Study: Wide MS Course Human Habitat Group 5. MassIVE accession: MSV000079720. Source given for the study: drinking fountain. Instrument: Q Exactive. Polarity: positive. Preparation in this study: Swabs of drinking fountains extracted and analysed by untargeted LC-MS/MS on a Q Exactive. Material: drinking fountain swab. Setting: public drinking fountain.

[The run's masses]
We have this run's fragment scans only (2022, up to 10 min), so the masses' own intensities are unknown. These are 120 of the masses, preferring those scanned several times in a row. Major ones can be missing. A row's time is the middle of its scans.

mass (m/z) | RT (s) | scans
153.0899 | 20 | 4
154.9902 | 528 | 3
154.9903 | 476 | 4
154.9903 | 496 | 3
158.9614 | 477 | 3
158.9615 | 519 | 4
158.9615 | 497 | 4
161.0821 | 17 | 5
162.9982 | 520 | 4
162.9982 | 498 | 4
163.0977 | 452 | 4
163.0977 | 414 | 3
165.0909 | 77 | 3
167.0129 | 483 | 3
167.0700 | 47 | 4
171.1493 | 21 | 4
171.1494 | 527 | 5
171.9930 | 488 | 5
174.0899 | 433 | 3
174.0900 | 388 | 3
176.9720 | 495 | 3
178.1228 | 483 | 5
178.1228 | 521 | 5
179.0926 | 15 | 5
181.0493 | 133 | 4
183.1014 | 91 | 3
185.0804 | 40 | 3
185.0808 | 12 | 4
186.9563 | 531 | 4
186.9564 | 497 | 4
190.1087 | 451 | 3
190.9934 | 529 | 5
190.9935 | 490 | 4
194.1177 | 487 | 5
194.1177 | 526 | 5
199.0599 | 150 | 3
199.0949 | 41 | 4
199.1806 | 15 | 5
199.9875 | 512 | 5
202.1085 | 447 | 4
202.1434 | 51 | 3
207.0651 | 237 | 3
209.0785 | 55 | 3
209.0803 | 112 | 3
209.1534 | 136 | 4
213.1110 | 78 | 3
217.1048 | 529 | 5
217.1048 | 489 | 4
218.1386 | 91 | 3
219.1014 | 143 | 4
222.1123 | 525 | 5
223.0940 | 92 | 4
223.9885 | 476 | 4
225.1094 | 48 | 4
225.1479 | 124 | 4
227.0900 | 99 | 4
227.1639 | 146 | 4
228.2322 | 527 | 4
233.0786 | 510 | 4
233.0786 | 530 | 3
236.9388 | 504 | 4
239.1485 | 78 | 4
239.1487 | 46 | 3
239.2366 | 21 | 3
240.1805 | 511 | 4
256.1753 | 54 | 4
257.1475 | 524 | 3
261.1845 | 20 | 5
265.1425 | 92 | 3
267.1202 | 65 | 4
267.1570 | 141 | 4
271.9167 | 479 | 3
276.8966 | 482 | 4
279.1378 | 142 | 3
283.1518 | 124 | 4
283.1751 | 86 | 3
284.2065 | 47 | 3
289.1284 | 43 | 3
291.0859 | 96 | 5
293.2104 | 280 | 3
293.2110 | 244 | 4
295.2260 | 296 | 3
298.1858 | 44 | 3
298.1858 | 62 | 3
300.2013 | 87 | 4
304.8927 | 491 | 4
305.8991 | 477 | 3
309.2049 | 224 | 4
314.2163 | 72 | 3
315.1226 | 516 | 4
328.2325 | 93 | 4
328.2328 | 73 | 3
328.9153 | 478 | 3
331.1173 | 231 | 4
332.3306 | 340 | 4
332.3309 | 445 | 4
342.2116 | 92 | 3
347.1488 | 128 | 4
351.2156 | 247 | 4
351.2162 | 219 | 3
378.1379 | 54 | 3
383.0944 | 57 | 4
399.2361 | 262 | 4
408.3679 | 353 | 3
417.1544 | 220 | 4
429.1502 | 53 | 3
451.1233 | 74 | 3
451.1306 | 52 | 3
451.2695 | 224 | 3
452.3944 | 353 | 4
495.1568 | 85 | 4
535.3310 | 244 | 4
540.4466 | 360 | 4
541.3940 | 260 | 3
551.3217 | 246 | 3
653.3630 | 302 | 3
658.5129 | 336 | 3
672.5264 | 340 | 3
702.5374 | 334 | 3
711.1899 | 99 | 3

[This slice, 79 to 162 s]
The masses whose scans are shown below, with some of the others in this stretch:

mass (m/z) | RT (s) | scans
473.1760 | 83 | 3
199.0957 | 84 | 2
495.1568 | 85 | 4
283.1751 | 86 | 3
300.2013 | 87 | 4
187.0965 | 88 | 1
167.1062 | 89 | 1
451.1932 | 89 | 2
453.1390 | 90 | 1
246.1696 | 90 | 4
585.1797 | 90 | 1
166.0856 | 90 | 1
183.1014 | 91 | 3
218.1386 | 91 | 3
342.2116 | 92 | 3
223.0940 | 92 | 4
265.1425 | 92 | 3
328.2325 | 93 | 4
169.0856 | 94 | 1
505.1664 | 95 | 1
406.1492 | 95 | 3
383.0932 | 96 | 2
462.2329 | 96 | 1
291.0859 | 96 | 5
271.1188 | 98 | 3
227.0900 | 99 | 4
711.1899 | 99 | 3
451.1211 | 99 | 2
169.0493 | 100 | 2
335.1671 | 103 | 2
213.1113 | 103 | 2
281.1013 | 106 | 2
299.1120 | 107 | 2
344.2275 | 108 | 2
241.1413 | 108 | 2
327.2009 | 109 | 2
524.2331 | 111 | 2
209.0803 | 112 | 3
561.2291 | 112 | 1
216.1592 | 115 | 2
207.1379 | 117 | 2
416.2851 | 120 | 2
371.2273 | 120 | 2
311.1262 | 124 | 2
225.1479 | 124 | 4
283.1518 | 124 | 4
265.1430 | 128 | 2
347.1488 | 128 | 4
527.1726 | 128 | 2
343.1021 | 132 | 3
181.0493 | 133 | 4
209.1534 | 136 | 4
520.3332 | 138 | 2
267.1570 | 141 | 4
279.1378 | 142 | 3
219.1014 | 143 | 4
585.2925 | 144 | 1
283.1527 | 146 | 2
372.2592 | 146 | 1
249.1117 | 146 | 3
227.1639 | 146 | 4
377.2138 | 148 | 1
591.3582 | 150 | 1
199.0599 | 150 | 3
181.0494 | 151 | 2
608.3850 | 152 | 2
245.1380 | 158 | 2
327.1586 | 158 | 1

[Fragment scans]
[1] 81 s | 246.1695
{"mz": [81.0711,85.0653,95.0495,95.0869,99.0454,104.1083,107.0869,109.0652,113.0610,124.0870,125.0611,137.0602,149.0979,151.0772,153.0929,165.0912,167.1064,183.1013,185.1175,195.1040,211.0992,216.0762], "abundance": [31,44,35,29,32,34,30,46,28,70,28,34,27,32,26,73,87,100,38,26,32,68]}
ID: C12H24NO4+; most likely C12H20O4 as [M+NH4]+. No structure assigned.

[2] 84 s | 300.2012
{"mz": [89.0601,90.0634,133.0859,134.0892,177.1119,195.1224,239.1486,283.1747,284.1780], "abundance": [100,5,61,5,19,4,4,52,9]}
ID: Hexaethylene glycol, OCCOCCOCCOCCOCCOCCO; C12H26O7, [M+NH4]+. No standard was run. Estimated probability 0.94. Likely class: Organooxygen compounds.
Possible structures for C12H26O7 [M+NH4]+ (probability): Hexaethylene glycol, OCCOCCOCCOCCOCCOCCO: 0.94 | something else: 0.06
Annotated peaks: 89.0601: C4H9O2+ (*CCOCCO) | 283.1747: C12H27O7+

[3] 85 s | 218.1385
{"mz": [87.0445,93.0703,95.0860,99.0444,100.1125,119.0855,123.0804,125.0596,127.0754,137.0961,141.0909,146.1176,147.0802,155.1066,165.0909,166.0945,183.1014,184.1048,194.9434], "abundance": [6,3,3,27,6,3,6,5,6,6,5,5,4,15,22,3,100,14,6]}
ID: The ion is C10H20NO4+. Estimated probability 1.00.
Annotated peaks: 87.0445: C4H7O2+ | 99.0444: C5H7O2+ | 123.0804: C8H11O+ | 125.0596: C7H9O2+ | 127.0754: C7H11O2+ | 137.0961: C9H13O+ | 141.0909: C8H13O2+ | 155.1066: C9H15O2+ | 165.0909: C10H13O2+ | 183.1014: C10H15O3+

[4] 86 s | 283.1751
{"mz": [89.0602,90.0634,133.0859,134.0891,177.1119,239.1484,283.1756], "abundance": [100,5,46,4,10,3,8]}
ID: Comes out with scan 2, and together they fit one molecule, C12H26O7, as [M+NH4]+ there and [M+H]+ here. [M+H]+, C12H26O7, OCCOCCOCCOCCOCCOCCO, Hexaethylene glycol [level 2]. Class: Organic oxygen compounds > Organooxygen compounds.
Annotated peaks: 89.0602: C4H9O2+ (*CCOCCO) | 177.1119: C8H17O4+ (*CCOCCOCCOCCO) | 239.1484: C10H23O6+ | 283.1756: C12H27O7+ (precursor)

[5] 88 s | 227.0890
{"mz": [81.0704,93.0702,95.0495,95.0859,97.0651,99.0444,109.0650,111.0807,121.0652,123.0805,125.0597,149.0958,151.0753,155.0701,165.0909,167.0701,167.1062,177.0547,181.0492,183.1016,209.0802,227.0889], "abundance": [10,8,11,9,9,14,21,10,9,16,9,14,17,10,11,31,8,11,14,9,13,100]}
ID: The ion is C9H16NaO5+. This ion alone may not settle the call. Estimated probability 0.95.
Annotated peaks: 81.0704: C6H9+ | 93.0702: C7H9+ | 95.0495: C6H7O+ | 95.0859: C7H11+ | 97.0651: C6H9O+ | 99.0444: C5H7O2+ | 109.0650: C7H9O+ | 111.0807: C7H11O+ | 121.0652: C8H9O+ | 123.0805: C8H11O+ | 125.0597: C7H9O2+ | 151.0753: C9H11O2+ | 155.0701: C8H11O3+ | 167.0701: C9H11O3+ | 227.0889: C9H16NaO5+ (precursor)

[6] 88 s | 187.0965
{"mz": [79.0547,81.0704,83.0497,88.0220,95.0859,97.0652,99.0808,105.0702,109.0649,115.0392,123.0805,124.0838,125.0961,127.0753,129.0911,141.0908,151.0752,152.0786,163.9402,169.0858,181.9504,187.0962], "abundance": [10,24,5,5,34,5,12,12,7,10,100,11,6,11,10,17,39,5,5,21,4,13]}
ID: The ion is C9H15O4+. Estimated probability 1.00.
Annotated peaks: 79.0547: C6H7+ | 81.0704: C6H9+ | 83.0497: C5H7O+ | 95.0859: C7H11+ | 97.0652: C6H9O+ | 99.0808: C6H11O+ | 105.0702: C8H9+ | 109.0649: C7H9O+ | 115.0392: C5H7O3+ | 123.0805: C8H11O+ | 125.0961: C8H13O+ | 127.0753: C7H11O2+ | 129.0911: C7H13O2+ | 141.0908: C8H13O2+ | 151.0752: C9H11O2+ | 169.0858: C9H13O3+ | 187.0962: C9H15O4+ (precursor)

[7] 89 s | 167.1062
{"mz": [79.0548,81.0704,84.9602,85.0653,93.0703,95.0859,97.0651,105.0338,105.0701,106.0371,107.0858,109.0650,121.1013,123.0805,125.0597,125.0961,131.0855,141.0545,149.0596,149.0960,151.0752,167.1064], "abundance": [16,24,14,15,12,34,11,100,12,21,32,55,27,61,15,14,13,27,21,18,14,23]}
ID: The ion is C10H15O2+. Estimated probability 1.00.
Annotated peaks: 79.0548: C6H7+ | 81.0704: C6H9+ | 85.0653: C5H9O+ | 93.0703: C7H9+ | 95.0859: C7H11+ | 97.0651: C6H9O+ | 105.0338: C7H5O+ | 105.0701: C8H9+ | 107.0858: C8H11+ | 109.0650: C7H9O+ | 121.1013: C9H13+ | 123.0805: C8H11O+ | 125.0597: C7H9O2+ | 125.0961: C8H13O+ | 131.0855: C10H11+ | 149.0960: C10H13O+ | 151.0752: C9H11O2+ | 167.1064: C10H15O2+ (precursor)

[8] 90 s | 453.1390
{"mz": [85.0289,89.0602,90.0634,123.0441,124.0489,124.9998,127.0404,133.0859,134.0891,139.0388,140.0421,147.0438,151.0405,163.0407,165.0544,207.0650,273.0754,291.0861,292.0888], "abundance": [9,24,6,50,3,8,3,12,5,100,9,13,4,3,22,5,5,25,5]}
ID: C21H25O11+; most likely C21H24O11 as [M+H]+. No structure assigned. Estimated probability 0.97. Likely class: Flavonoids.
Possible structures for C21H24O11 [M+H]+ (probability): Catechin 7-O-glucopyranoside, OCC1OC(Oc2cc(O)c3c(c2)OC(c2ccc(O)c(O)c2)C(O)C3)C(O)C(O)C1O: 0.50 | Catechin-5-O-glucoside, OCC1OC(Oc2cc(O)cc3c2CC(O)C(c2ccc(O)c(O)c2)O3)C(O)C(O)C1O: 0.17 | Catechin 4'-O-glucopyranoside, OCC1OC(Oc2ccc(C3Oc4cc(O)cc(O)c4CC3O)cc2O)C(O)C(O)C1O: 0.07 | Catechin 3'-glucoside, OCC1OC(Oc2cc(C3Oc4cc(O)cc(O)c4CC3O)ccc2O)C(O)C(O)C1O: 0.05 | something else: 0.21
Annotated peaks: 85.0289: C4H5O2+ | 89.0602: C4H9O2+ | 123.0441: C7H7O2+ | 139.0388: C7H7O3+ | 147.0438: C9H7O2+ | 165.0544: C9H9O3+ | 207.0650: C11H11O4+ | 273.0754: C15H13O5+ | 291.0861: C15H15O6+

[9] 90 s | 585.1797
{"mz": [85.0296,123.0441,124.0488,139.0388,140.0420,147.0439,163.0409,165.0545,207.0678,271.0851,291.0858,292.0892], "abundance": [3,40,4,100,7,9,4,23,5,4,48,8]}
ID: The ion is C26H33O15+. Estimated probability 1.00. Likely class: Flavonoids.
Annotated peaks: 123.0441: C7H7O2+ | 139.0388: C7H7O3+ | 147.0439: C9H7O2+ | 165.0545: C9H9O3+ | 291.0858: C15H15O6+

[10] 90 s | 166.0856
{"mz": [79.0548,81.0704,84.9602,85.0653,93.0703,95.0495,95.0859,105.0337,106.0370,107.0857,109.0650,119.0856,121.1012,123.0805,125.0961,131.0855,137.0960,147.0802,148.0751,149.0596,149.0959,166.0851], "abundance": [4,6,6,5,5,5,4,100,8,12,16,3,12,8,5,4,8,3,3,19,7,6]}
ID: The ion is C9H12NO2+. Estimated probability 0.94.
Annotated peaks: 79.0548: C6H7+ | 81.0704: C6H9+ | 85.0653: C5H9O+ | 93.0703: C7H9+ | 95.0495: C6H7O+ | 95.0859: C7H11+ | 105.0337: C7H5O+ | 107.0857: C8H11+ | 109.0650: C7H9O+ | 123.0805: C8H11O+ | 149.0596: C9H9O2+ | 166.0851: C9H12NO2+ (precursor)

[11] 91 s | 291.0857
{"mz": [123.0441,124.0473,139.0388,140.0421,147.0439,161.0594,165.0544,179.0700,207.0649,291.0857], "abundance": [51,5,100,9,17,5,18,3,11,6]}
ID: [M+H]+, C15H14O6, Oc1cc(O)c2c(c1)OC(c1ccc(O)c(O)c1)C(O)C2, epicatechin [level 2] Ambiguous: 3`,4,4`,5,7-Pentahydroxyflavan (Oc1cc(O)c2c(c1)OC(c1ccc(O)c(O)c1)CC2O) fits too. (Flavonoids).
Annotated peaks: 123.0441: C7H7O2+ | 139.0388: C7H7O3+ | 147.0439: C9H7O2+ | 161.0594: C10H9O2+ | 165.0544: C9H9O3+ | 179.0700: C10H11O3+ | 207.0649: C11H11O4+ | 291.0857: C15H15O6+ (precursor)

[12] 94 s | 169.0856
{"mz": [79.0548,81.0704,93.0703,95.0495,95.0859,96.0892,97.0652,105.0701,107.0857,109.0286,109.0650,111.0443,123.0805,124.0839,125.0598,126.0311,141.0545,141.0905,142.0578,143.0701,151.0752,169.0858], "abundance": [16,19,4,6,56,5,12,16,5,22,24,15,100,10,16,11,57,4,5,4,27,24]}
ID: The ion is C9H13O3+. Estimated probability 1.00.
Annotated peaks: 79.0548: C6H7+ | 81.0704: C6H9+ | 93.0703: C7H9+ | 95.0495: C6H7O+ | 95.0859: C7H11+ | 97.0652: C6H9O+ | 105.0701: C8H9+ | 107.0857: C8H11+ | 109.0286: C6H5O2+ | 109.0650: C7H9O+ | 111.0443: C6H7O2+ | 123.0805: C8H11O+ | 125.0598: C7H9O2+ | 126.0311: C6H6O3+• | 141.0545: C7H9O3+ | 143.0701: C7H11O3+ | 151.0752: C9H11O2+ | 169.0858: C9H13O3+ (precursor)

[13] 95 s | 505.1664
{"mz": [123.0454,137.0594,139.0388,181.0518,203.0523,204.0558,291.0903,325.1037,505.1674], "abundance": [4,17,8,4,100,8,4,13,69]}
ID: C23H30O11, [M+Na]+: Hovetrichoside A or an isomer (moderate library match). COc1cc(C(CO)C(OC2OC(CO)C(O)C(O)C2O)c2ccc(O)c(OC)c2)ccc1O. Compound class: Phenylpropanoids and polyketides > Stilbenes.
Annotated peaks: 137.0594: C8H9O2+ | 203.0523: C6H12NaO6+ | 325.1037: C17H18NaO5+ | 505.1674: C23H30NaO11+ (precursor)

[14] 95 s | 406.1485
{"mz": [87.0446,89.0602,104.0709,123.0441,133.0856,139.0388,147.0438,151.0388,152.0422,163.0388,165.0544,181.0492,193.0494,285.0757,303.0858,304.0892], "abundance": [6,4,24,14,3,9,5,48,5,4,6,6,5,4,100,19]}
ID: C20H24NO8+; most likely C20H23NO8 as [M+H]+. No structure assigned. Estimated probability 0.95. Likely class: Flavonoids.
Possible structures for C20H23NO8 [M+H]+ (probability): O=C(O)CCCNCc1c(O)cc(O)c2c1OC(c1ccc(O)c(O)c1)C(O)C2 (in silico): 0.20 | something else: 0.80
Annotated peaks: 87.0446: C4H7O2+ | 89.0602: C4H9O2+ | 104.0709: C4H10NO2+ | 123.0441: C7H7O2+ | 139.0388: C7H7O3+ | 147.0438: C9H7O2+ | 151.0388: C8H7O3+ | 163.0388: C9H7O3+ | 165.0544: C9H9O3+ | 181.0492: C9H9O4+ | 193.0494: C10H9O4+ | 285.0757: C16H13O5+ | 303.0858: C16H15O6+

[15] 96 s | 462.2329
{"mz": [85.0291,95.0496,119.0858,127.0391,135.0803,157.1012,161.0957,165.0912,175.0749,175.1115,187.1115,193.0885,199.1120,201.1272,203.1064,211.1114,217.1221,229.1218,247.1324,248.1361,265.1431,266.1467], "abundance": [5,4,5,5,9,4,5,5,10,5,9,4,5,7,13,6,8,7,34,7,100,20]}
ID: C21H36NO10+; most likely C21H32O10 as [M+NH4]+. No structure assigned. Estimated probability 0.99. Likely class: Prenol lipids.
Possible structures for C21H32O10 [M+NH4]+ (probability): dihydrophaseic acid 4-O-glucoside, CC(C=CC1(O)C2(C)COC1(C)CC(OC1OC(CO)C(O)C(O)C1O)C2)=CC(=O)O: 0.28 | CC1C2(OC3OC(CO)C(O)C(O)C3O)CC34CC(=O)OC3(CC(O)C4C)C1(C)CO2: 0.05 | something else: 0.67
Annotated peaks: 85.0291: C4H5O2+ | 95.0496: C6H7O+ | 119.0858: C9H11+ | 127.0391: C6H7O3+ | 135.0803: C9H11O+ | 157.1012: C12H13+ | 161.0957: C11H13O+ | 165.0912: C10H13O2+ | 175.0749: C11H11O2+ | 175.1115: C12H15O+ | 187.1115: C13H15O+ | 199.1120: C14H15O+ | 201.1272: C14H17O+ | 203.1064: C13H15O2+ | 211.1114: C15H15O+ | 217.1221: C14H17O2+ | 229.1218: C15H17O2+ | 247.1324: C15H19O3+ | 265.1431: C15H21O4+

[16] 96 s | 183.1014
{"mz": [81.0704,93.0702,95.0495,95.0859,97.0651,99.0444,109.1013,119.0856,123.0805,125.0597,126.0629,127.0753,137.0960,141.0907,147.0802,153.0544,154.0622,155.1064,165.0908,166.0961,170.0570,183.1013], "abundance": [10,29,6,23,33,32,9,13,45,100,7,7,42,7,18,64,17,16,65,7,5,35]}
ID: The ion is C10H15O3+. Estimated probability 1.00.
Annotated peaks: 81.0704: C6H9+ | 93.0702: C7H9+ | 95.0495: C6H7O+ | 95.0859: C7H11+ | 97.0651: C6H9O+ | 99.0444: C5H7O2+ | 109.1013: C8H13+ | 119.0856: C9H11+ | 123.0805: C8H11O+ | 125.0597: C7H9O2+ | 127.0753: C7H11O2+ | 137.0960: C9H13O+ | 141.0907: C8H13O2+ | 147.0802: C10H11O+ | 153.0544: C8H9O3+ | 154.0622: C8H10O3+• | 155.1064: C9H15O2+ | 165.0908: C10H13O2+ | 183.1013: C10H15O3+ (precursor)

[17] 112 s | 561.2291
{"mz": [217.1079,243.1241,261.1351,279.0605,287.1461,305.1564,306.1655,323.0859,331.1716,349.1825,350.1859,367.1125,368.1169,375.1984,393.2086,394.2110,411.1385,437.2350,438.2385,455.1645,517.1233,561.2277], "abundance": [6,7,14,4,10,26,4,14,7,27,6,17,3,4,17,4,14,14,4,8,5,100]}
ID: Ion formula probably C20H43NaO14P+. Estimated probability 0.55.
Annotated peaks: 217.1079: C10H17O5+ | 279.0605: C8H17NaO7P+ | 287.1461: C12H24NaO6+ | 305.1564: C12H26NaO7+ | 323.0859: C10H21NaO8P+ | 331.1716: C14H28NaO7+ | 349.1825: C14H30NaO8+ | 367.1125: C12H25NaO9P+ | 375.1984: C16H32NaO8+ | 393.2086: C16H34NaO9+ | 411.1385: C14H29NaO10P+ | 437.2350: C18H38NaO10+ | 455.1645: C16H33NaO11P+ | 561.2277: C20H43NaO14P+ (precursor)

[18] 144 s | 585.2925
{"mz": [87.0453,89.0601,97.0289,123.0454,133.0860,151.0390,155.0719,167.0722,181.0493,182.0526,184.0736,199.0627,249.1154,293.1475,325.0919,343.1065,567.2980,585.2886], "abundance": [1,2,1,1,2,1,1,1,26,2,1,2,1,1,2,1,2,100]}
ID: Small ions: 97.0289 C5H5O2+, 89.0601 C4H9O2+. Formula: undetermined. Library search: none.

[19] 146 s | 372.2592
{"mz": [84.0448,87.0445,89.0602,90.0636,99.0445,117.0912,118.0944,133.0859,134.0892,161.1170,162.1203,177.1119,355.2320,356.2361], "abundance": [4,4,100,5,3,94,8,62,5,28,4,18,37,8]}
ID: Likely CCOCCOCCOCCOCCOCCOCCOCCO (C16H34O8, [M+NH4]+). Estimated probability 0.71. Likely class: Organooxygen compounds.
Possible structures for C16H34O8 [M+NH4]+ (probability): CCOCCOCCOCCOCCOCCOCCOCCO: 0.71 | something else: 0.29
Annotated peaks: 87.0445: C4H7O2+ | 89.0602: C4H9O2+ | 117.0912: C6H13O2+ (*CCOCCOCC) | 161.1170: C8H17O3+ (*CCOCCOCCOCC) | 177.1119: C8H17O4+ | 355.2320: C16H35O8+

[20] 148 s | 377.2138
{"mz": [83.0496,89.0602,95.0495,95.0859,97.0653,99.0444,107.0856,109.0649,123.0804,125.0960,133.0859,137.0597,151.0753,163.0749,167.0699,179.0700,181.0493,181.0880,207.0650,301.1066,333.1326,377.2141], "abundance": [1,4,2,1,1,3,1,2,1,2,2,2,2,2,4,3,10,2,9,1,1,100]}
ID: Appears at about the same time as scan 19, and the two masses fit one molecule, C16H34O8, as [M+NH4]+ there and [M+Na]+ here. That would make the ion C16H34NaO8+.
Annotated peaks: 83.0496: C5H7O+ | 89.0602: C4H9O2+ | 95.0495: C6H7O+ | 95.0859: C7H11+ | 97.0653: C6H9O+ | 99.0444: C5H7O2+ | 107.0856: C8H11+ | 109.0649: C7H9O+ | 123.0804: C8H11O+ | 125.0960: C8H13O+ | 137.0597: C8H9O2+ | 151.0753: C9H11O2+ | 163.0749: C10H11O2+ | 167.0699: C9H11O3+ | 179.0700: C10H11O3+ | 377.2141: C16H34NaO8+ (precursor)

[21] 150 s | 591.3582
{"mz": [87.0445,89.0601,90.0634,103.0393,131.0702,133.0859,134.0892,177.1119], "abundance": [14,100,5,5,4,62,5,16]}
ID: C26H54O14, seen as [M+H]+. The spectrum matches HO-PEG13-OH, OCCOCCOCCOCCOCCOCCOCCOCCOCCOCCOCCOCCOCCO (MSI level 2).
Annotated peaks: 87.0445: C4H7O2+ | 89.0601: C4H9O2+ (*CCOCCO) | 131.0702: C6H11O3+ | 177.1119: C8H17O4+ (*CCOCCOCCOCCO)

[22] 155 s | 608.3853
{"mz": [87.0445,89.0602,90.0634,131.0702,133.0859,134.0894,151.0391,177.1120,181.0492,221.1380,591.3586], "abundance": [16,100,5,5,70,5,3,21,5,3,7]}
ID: Appears at about the same time as scan 21, and the two masses fit one molecule, C26H54O14, as [M+H]+ there and [M+NH4]+ here. Level 3: C26H54O14 | [M+NH4]+ | HO-PEG13-OH or isomer | OCCOCCOCCOCCOCCOCCOCCOCCOCCOCCOCCOCCOCCO.
Annotated peaks: 87.0445: C4H7O2+ | 89.0602: C4H9O2+ | 177.1120: C8H17O4+ | 221.1380: C10H21O5+

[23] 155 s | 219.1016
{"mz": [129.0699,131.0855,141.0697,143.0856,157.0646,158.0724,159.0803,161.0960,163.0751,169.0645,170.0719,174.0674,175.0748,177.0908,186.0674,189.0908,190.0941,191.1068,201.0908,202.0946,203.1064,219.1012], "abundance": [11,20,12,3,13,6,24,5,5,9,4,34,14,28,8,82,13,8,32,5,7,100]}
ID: The ion is C13H15O3+. Possibly formed in the source. Estimated probability 1.00.
Annotated peaks: 129.0699: C10H9+ | 131.0855: C10H11+ | 141.0697: C11H9+ | 143.0856: C11H11+ | 157.0646: C11H9O+ | 159.0803: C11H11O+ | 161.0960: C11H13O+ | 163.0751: C10H11O2+ | 169.0645: C12H9O+ | 174.0674: C11H10O2+• | 175.0748: C11H11O2+ | 177.0908: C11H13O2+ | 186.0674: C12H10O2+• | 189.0908: C12H13O2+ | 191.1068: C12H15O2+ | 201.0908: C13H13O2+ | 219.1012: C13H15O3+ (precursor)

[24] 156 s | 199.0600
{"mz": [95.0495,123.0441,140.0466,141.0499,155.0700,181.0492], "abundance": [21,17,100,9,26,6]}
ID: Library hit: Syringic acid; C9H10O5; [M+H]+; COc1cc(C(=O)O)cc(OC)c1O. Belongs to Benzenoids / Benzene and substituted derivatives.
Annotated peaks: 95.0495: C6H7O+ | 123.0441: C7H7O2+ | 140.0466: C7H8O3+• | 155.0700: C8H11O3+ | 181.0492: C9H9O4+

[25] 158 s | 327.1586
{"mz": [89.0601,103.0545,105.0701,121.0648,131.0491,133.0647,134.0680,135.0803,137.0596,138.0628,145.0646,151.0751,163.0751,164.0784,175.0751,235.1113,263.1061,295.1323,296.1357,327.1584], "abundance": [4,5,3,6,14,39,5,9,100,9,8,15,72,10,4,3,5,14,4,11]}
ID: The ion is C20H23O4+. Estimated probability 1.00.
Annotated peaks: 103.0545: C8H7+ | 121.0648: C8H9O+ | 131.0491: C9H7O+ | 133.0647: C9H9O+ | 135.0803: C9H11O+ | 137.0596: C8H9O2+ | 145.0646: C10H9O+ | 151.0751: C9H11O2+ | 163.0751: C10H11O2+ | 263.1061: C18H15O2+ | 295.1323: C19H19O3+ | 327.1584: C20H23O4+ (precursor)

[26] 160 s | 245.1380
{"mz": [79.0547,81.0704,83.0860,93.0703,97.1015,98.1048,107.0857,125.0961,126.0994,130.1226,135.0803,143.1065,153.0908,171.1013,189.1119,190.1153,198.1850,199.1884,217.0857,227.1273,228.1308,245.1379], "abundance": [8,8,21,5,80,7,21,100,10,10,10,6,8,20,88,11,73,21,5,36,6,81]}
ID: The ion is C12H21O5+. Estimated probability 0.99.
Annotated peaks: 79.0547: C6H7+ | 81.0704: C6H9+ | 83.0860: C6H11+ | 93.0703: C7H9+ | 97.1015: C7H13+ | 107.0857: C8H11+ | 125.0961: C8H13O+ | 135.0803: C9H11O+ | 143.1065: C8H15O2+ | 153.0908: C9H13O2+ | 171.1013: C9H15O3+ | 189.1119: C9H17O4+ | 227.1273: C12H19O4+ | 245.1379: C12H21O5+ (precursor)

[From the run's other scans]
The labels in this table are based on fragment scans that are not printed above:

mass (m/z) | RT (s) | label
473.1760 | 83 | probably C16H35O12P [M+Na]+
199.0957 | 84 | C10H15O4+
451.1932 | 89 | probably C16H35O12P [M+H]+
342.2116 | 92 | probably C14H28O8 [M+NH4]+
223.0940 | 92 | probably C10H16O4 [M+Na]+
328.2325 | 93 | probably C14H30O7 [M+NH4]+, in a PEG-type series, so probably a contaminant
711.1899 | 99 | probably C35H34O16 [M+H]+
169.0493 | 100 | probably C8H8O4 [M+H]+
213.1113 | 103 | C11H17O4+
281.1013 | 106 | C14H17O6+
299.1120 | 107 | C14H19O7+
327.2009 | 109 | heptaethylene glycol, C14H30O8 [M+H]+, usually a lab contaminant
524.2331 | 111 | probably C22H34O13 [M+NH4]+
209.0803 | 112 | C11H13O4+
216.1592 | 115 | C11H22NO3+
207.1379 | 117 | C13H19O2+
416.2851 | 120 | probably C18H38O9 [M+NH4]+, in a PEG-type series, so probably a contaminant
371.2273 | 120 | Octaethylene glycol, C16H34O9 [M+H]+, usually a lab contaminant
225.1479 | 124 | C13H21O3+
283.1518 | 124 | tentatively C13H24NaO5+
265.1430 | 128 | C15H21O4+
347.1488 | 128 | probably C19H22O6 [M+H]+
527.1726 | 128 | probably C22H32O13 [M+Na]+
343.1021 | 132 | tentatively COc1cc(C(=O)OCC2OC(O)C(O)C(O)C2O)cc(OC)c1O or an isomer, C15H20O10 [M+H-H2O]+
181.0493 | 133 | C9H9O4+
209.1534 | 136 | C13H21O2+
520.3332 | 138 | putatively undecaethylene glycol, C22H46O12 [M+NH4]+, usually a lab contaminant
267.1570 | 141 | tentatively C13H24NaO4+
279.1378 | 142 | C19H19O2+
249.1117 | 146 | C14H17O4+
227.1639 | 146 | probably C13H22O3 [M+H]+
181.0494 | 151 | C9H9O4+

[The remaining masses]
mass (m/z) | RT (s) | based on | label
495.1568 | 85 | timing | probably [M+2Na-H]+ of the molecule that gives 451.1932 (C16H35O12P)
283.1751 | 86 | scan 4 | putatively Hexaethylene glycol, C12H26O7 [M+H]+, usually a lab contaminant
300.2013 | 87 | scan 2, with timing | probably [M+NH4]+ of the molecule that gives 283.1751 (putatively Hexaethylene glycol), usually a lab contaminant
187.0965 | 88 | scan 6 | C9H15O4+
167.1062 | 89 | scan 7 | C10H15O2+
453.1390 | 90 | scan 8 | probably C21H24O11 [M+H]+
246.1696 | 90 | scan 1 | probably C12H20O4 [M+NH4]+
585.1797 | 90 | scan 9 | C26H33O15+
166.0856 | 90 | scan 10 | C9H12NO2+
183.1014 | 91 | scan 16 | C10H15O3+
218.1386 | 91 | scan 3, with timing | probably [M+NH4]+ of the molecule that gives 223.0940 (C10H16O4)
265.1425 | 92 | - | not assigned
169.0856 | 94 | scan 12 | C9H13O3+
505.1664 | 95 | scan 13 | tentatively Hovetrichoside A or an isomer, C23H30O11 [M+Na]+
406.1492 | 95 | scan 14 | probably C20H23NO8 [M+H]+
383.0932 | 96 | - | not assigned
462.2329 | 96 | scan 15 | probably C21H32O10 [M+NH4]+
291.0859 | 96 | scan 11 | putatively epicatechin or an isomer, C15H14O6 [M+H]+
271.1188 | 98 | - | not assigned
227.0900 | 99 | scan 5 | probably C9H16NaO5+
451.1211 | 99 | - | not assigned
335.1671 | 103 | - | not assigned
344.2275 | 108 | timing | probably [M+NH4]+ of the molecule that gives 327.2009 (heptaethylene glycol), usually a lab contaminant
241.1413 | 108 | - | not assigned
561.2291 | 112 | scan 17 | tentatively C20H43NaO14P+
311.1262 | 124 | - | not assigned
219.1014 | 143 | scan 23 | C13H15O3+
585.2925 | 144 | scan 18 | not assigned
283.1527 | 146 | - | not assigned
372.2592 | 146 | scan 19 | likely CCOCCOCCOCCOCCOCCOCCOCCO, C16H34O8 [M+NH4]+, usually a lab contaminant
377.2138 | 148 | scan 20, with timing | probably [M+Na]+ of the molecule that gives 372.2592 (likely CCOCCOCCOCCOCCOCCOCCOCCO), usually a lab contaminant
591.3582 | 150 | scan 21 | putatively HO-PEG13-OH, C26H54O14 [M+H]+, usually a lab contaminant
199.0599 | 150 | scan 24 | putatively Syringic acid, C9H10O5 [M+H]+
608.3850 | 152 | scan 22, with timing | probably [M+NH4]+ of the molecule that gives 591.3582 (putatively HO-PEG13-OH), usually a lab contaminant
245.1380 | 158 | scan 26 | C12H21O5+
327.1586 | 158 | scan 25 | C20H23O4+

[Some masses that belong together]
- At 86 s, 2 masses probably come from one molecule, putatively Hexaethylene glycol (C12H26O7), usually a lab contaminant: 283.1751 [M+H]+ and 300.2013 [M+NH4]+.
- At 89 s, 2 masses probably come from one molecule, C16H35O12P: 451.1932 [M+H]+ and 495.1568 [M+2Na-H]+.
- At 92 s, 2 masses probably come from one molecule, C10H16O4: 223.0940 [M+Na]+ and 218.1386 [M+NH4]+.
- At 109 s, 2 masses probably come from one molecule, heptaethylene glycol (C14H30O8), usually a lab contaminant: 327.2009 [M+H]+ and 344.2275 [M+NH4]+.
- At 146 s, 2 masses probably come from one molecule, likely CCOCCOCCOCCOCCOCCOCCOCCO (C16H34O8), usually a lab contaminant: 372.2592 [M+NH4]+ and 377.2138 [M+Na]+.
- At 150 s, 2 masses probably come from one molecule, putatively HO-PEG13-OH (C26H54O14), usually a lab contaminant: 591.3582 [M+H]+ and 608.3850 [M+NH4]+.